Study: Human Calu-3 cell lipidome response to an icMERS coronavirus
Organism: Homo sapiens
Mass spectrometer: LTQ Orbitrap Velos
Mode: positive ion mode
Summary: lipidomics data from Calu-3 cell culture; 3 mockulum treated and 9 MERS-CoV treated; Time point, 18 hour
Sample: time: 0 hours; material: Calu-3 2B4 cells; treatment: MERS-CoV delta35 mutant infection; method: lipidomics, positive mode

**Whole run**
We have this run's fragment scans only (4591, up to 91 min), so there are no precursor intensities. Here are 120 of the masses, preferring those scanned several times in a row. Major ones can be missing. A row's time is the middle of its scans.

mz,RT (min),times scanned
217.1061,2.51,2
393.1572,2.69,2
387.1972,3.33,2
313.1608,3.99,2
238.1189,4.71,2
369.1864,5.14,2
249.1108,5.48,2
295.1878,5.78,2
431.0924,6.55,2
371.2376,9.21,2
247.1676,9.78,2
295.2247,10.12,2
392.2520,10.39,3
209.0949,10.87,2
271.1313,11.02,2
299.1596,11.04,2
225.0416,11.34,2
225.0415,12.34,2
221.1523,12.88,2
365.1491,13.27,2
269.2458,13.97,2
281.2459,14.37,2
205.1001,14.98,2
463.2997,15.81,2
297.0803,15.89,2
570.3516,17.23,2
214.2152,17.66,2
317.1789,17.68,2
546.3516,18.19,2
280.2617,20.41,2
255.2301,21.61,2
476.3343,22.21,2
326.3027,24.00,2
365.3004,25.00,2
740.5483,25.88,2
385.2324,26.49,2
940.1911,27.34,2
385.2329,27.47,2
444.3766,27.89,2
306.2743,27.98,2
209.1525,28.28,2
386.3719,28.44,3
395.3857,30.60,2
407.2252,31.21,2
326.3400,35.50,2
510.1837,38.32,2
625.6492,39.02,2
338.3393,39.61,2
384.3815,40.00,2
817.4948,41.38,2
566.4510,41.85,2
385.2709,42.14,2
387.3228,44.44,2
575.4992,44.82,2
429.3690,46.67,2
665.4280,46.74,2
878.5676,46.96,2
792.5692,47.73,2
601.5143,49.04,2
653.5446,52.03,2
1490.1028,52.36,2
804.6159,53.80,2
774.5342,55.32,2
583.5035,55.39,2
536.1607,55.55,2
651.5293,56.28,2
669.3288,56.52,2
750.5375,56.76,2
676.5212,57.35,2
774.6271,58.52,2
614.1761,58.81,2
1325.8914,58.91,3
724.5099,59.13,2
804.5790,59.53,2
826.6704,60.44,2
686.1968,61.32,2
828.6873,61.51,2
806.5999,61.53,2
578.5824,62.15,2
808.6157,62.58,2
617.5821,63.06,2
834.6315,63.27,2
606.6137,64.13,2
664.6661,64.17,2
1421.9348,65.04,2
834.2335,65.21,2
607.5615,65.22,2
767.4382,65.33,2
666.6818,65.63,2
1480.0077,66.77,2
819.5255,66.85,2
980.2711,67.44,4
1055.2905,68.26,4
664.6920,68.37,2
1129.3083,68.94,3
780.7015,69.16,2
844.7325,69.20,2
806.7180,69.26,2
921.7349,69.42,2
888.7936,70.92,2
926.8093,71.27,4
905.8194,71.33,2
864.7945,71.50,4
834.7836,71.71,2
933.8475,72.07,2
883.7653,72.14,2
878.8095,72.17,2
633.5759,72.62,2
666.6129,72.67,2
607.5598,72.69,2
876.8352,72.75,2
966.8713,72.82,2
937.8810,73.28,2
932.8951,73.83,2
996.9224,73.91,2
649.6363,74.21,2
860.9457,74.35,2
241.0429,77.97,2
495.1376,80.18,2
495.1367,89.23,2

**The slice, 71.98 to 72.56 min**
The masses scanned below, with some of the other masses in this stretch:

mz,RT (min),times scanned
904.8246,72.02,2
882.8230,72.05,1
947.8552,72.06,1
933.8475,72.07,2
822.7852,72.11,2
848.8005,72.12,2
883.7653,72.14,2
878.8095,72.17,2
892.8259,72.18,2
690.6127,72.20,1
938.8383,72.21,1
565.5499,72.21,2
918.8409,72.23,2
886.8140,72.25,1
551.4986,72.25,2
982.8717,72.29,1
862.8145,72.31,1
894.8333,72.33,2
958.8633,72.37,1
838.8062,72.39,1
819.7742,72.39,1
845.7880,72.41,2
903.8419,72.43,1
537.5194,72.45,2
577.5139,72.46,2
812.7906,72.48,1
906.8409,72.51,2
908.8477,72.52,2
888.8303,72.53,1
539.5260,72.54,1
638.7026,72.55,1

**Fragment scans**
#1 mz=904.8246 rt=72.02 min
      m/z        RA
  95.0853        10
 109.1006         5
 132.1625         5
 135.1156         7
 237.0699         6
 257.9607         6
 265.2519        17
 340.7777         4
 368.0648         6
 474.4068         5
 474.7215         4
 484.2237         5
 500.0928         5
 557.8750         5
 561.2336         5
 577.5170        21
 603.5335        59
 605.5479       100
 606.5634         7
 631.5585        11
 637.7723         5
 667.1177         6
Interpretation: triacylglycerol; TG 54:2; C57H106O6; [M+NH4]+.
Fragment ions: m/z 95.0853 C7H11+ | m/z 109.1006 C8H13+ | m/z 135.1156 C10H15+ | m/z 265.2519 C18H33O+ | m/z 474.4068 C34H52N+ | m/z 577.5170 C37H69O4+ | m/z 603.5335 C39H71O4+ | m/z 605.5479 C39H73O4+

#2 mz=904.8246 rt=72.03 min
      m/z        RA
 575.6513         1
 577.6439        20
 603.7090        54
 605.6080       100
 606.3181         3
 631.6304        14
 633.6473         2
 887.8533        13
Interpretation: Best ion formula, uncertain: C57H110NO6+. A better scan would help confirm this.

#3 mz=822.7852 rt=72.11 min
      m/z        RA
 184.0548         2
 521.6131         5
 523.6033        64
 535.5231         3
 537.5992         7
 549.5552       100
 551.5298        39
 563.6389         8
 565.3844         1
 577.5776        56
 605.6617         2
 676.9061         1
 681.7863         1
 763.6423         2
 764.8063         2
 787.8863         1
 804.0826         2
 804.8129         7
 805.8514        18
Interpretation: Best ion formula, uncertain: C52H104NO5+. A better scan would help confirm this.

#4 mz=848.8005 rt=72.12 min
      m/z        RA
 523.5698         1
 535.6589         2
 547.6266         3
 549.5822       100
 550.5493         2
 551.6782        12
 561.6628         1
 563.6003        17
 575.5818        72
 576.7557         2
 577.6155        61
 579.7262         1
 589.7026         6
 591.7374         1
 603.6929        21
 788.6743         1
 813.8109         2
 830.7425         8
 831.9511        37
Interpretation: Best ion formula, uncertain: C54H106NO5+. A better scan would help confirm this.

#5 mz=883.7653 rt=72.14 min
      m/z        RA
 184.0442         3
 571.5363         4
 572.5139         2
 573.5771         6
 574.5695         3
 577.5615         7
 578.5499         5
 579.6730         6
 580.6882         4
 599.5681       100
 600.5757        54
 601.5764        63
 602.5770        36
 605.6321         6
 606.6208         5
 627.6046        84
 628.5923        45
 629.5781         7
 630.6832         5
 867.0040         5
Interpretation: Ion formula C55H104NaO6+; adduct and structure open. A better scan would help confirm this.

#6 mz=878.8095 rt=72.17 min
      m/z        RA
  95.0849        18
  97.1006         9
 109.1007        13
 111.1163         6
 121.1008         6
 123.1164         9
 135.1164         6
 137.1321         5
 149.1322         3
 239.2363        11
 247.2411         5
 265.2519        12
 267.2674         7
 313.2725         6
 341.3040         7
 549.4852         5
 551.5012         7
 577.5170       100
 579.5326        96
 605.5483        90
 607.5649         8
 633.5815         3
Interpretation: triacylglycerol; TG 52:1; C55H104O6; [M+NH4]+.
Fragment ions: m/z 95.0849 C7H11+ | m/z 97.1006 C7H13+ | m/z 109.1007 C8H13+ | m/z 111.1163 C8H15+ | m/z 121.1008 C9H13+ | m/z 123.1164 C9H15+ | m/z 135.1164 C10H15+ | m/z 137.1321 C10H17+ | m/z 239.2363 C16H31O+ | m/z 247.2411 C18H31+ | m/z 265.2519 C18H33O+ | m/z 267.2674 C18H35O+ | m/z 313.2725 C19H37O3+ | m/z 341.3040 C21H41O3+ | m/z 549.4852 C35H65O4+ | m/z 551.5012 C35H67O4+ | m/z 577.5170 C37H69O4+ | m/z 579.5326 C37H71O4+ | m/z 605.5483 C39H73O4+ | m/z 607.5649 C39H75O4+

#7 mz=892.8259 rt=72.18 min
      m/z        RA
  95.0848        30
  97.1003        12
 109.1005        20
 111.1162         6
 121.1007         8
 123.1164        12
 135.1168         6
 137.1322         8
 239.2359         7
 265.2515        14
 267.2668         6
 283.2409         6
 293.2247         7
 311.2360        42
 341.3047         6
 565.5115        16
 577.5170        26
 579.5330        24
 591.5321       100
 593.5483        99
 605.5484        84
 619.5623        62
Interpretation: Level 3: TG 53:1 | C56H106O6 | [M+NH4]+.
Fragment ions: m/z 95.0848 C7H11+ | m/z 97.1003 C7H13+ | m/z 109.1005 C8H13+ | m/z 111.1162 C8H15+ | m/z 121.1007 C9H13+ | m/z 123.1164 C9H15+ | m/z 135.1168 C10H15+ | m/z 137.1322 C10H17+ | m/z 239.2359 C16H31O+ | m/z 265.2515 C18H33O+ | m/z 267.2668 C18H35O+ | m/z 283.2409 C21H31+ | m/z 293.2247 C22H29+ | m/z 311.2360 C22H31O+ | m/z 341.3047 C21H41O3+ | m/z 577.5170 C37H69O4+ | m/z 579.5330 C37H71O4+ | m/z 591.5321 C38H71O4+ | m/z 593.5483 C38H73O4+ | m/z 605.5484 C39H73O4+ | m/z 619.5623 C40H75O4+

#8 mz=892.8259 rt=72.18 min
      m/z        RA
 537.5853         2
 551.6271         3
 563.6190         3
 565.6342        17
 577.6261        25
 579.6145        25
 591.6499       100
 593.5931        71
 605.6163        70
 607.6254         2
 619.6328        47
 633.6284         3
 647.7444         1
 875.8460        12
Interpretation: Best ion formula, uncertain: C56H110NO6+. A better scan would help confirm this.

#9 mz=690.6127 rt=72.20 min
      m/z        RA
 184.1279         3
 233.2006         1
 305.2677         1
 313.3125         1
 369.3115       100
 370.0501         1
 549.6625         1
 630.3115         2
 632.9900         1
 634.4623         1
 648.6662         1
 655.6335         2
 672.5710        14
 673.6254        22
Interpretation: Best ion formula, uncertain: C47H80NO2+. A better scan would help confirm this. Some main peaks are unassigned, so the spectrum may be mixed.

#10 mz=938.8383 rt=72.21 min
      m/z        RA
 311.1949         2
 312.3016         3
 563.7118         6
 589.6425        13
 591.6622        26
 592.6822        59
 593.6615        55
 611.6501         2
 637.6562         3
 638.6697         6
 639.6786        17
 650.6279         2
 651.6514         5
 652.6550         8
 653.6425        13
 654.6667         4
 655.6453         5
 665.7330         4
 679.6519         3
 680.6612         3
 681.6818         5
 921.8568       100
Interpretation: Best ion formula, uncertain: C61H110NO5+. What was isolated is the M+2 isotope of that ion.

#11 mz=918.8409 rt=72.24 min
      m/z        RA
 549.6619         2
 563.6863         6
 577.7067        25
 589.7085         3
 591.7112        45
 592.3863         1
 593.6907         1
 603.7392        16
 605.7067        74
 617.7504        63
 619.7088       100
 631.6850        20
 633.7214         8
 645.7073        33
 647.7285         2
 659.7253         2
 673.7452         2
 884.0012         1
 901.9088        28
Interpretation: Ion formula C58H112NO6+; adduct and structure open. A better scan would help confirm this.

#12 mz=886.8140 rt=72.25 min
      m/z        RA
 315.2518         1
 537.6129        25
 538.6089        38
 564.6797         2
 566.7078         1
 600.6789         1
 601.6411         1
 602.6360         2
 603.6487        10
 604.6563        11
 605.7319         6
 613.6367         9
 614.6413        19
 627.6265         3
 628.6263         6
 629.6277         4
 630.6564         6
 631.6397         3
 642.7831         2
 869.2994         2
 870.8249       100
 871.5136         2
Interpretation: Best ion formula, uncertain: C57H108NO5+. A better scan would help confirm this.

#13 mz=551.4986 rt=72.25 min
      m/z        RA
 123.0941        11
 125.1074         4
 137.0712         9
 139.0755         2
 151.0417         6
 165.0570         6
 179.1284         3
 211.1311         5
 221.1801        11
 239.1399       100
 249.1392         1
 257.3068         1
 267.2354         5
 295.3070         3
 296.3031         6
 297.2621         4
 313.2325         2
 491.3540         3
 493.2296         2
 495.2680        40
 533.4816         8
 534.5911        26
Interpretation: Ion formula C35H67O4+; adduct and structure open. A better scan would help confirm this.

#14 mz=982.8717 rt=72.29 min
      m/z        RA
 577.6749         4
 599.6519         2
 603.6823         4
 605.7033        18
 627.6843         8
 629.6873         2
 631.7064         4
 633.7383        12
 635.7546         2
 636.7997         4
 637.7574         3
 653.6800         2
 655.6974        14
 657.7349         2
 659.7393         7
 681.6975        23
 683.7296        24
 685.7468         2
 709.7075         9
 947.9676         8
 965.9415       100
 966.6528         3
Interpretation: Best ion formula, uncertain: C63H116NO6+. A better scan would help confirm this. Some main peaks are unassigned, so the spectrum may be mixed.

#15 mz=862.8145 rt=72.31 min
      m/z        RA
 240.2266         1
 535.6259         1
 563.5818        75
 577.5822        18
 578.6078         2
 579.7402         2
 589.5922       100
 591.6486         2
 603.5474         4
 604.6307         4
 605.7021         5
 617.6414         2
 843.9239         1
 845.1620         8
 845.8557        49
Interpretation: Best ion formula, uncertain: C55H108NO5+. A better scan would help confirm this.

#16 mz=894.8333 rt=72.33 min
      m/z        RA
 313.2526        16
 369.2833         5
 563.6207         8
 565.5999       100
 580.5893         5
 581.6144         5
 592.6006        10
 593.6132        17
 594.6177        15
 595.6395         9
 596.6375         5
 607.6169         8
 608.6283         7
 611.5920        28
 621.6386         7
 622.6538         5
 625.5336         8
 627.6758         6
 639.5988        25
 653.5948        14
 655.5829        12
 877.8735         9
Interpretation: Best ion formula, uncertain: C56H110NO6+. What was isolated is the M+2 isotope of that ion.

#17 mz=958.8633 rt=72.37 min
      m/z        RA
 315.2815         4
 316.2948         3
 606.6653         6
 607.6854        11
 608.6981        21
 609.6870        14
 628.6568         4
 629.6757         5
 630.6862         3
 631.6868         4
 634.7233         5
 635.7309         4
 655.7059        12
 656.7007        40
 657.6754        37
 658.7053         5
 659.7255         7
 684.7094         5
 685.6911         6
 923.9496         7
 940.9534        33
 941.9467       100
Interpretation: Best ion formula, uncertain: C61H114NO6+. What was isolated is the M+2 isotope of that ion.

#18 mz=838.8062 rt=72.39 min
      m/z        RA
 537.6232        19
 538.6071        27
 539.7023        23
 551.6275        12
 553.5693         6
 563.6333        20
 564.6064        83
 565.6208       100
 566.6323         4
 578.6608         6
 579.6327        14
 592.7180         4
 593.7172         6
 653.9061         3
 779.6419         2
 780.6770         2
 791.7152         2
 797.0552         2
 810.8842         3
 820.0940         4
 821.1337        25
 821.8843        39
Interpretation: Best ion formula, uncertain: C53H106NO5+. What was isolated is the M+2 isotope of that ion.

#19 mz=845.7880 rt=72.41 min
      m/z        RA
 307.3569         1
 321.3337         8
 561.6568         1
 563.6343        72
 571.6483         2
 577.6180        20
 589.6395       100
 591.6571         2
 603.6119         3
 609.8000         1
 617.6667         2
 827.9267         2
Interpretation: Best ion formula, uncertain: C55H105O5+. A better scan would help confirm this.

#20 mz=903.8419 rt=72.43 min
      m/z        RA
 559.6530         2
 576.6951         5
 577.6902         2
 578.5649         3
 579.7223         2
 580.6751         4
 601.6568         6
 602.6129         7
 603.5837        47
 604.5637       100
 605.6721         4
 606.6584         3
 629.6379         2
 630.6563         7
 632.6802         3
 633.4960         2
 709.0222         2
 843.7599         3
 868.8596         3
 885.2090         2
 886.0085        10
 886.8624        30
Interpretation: Best ion formula, uncertain: C57H111N2O5+. Another ion of the same compound would help confirm this.
Fragment ions: m/z 604.5637 C39H74NO3+

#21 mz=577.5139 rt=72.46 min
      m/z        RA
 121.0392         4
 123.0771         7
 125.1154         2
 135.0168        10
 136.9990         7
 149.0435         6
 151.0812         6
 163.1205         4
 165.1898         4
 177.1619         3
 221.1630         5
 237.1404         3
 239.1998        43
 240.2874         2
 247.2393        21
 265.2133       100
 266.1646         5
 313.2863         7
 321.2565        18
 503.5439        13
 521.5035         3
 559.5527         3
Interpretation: Best ion formula, uncertain: C37H69O4+. A better scan would help confirm this.

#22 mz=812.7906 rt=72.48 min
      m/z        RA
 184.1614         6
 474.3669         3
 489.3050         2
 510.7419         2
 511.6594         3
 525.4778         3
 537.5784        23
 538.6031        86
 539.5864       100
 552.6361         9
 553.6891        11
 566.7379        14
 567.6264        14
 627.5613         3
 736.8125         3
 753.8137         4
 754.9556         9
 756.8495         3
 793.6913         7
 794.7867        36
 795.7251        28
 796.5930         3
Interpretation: Best ion formula, uncertain: C51H104NO5+. What was isolated is the M+2 isotope of that ion.

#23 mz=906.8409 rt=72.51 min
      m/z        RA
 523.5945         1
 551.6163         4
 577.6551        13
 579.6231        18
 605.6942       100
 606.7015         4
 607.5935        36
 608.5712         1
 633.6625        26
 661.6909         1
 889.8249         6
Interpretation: Best ion formula, uncertain: C57H112NO6+.
Fragment ions: m/z 605.6942 C43H89+

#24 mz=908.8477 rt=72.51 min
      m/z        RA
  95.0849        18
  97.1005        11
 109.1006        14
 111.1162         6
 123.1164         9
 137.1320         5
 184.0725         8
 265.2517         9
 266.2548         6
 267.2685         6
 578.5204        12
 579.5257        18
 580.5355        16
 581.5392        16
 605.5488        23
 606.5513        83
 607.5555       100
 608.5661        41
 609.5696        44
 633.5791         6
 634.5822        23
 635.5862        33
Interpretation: Ion formula C57H112NO6+; adduct and structure open. What was isolated is the M+2 isotope of that ion.

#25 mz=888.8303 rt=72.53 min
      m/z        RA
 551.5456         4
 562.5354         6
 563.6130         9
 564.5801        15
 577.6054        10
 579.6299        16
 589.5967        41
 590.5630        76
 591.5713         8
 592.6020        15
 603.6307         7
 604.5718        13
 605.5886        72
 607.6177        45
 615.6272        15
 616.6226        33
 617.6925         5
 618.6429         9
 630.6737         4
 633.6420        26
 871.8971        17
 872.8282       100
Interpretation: Best ion formula, uncertain: C57H110NO5+. A better scan would help confirm this.

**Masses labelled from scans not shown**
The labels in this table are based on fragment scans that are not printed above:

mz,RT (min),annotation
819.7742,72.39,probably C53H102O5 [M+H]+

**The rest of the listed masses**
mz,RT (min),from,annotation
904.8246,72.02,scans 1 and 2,"TG 54:2, C57H106O6 [M+NH4]+"
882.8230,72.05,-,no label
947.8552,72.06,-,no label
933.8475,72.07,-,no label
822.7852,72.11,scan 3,tentatively C52H104NO5+
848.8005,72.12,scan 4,tentatively C54H106NO5+
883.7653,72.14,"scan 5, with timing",probably [M+Na]+ of the molecule that gives 878.8095 (TG 52:1)
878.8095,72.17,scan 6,"TG 52:1, C55H104O6 [M+NH4]+"
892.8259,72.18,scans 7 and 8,"TG 53:1, C56H106O6 [M+NH4]+"
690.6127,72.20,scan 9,tentatively C47H80NO2+ (the spectrum may be mixed)
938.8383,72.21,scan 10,perhaps an isotope peak of C61H110NO5+
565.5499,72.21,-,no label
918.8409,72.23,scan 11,probably C58H112NO6+
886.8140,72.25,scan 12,tentatively C57H108NO5+
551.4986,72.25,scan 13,probably C35H67O4+
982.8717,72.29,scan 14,tentatively C63H116NO6+ (the spectrum may be mixed)
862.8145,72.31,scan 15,tentatively C55H108NO5+
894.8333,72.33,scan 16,perhaps an isotope peak of C56H110NO6+
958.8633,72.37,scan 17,perhaps an isotope peak of C61H114NO6+
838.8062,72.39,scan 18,perhaps an isotope peak of C53H106NO5+
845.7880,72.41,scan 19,tentatively C55H105O5+
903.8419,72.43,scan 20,tentatively C57H111N2O5+
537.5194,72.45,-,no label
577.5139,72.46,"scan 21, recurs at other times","tentatively C37H69O4+ (perhaps background, or a peak's tail)"
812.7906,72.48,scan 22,perhaps an isotope peak of C51H104NO5+
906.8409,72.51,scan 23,tentatively C57H112NO6+
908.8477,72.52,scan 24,perhaps an isotope peak of C57H112NO6+
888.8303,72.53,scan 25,tentatively C57H110NO5+
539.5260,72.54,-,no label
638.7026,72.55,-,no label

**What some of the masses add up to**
- At 72.17 min, 2 masses probably come from one molecule, TG 52:1 (C55H104O6): 878.8095 [M+NH4]+ and 883.7653 [M+Na]+.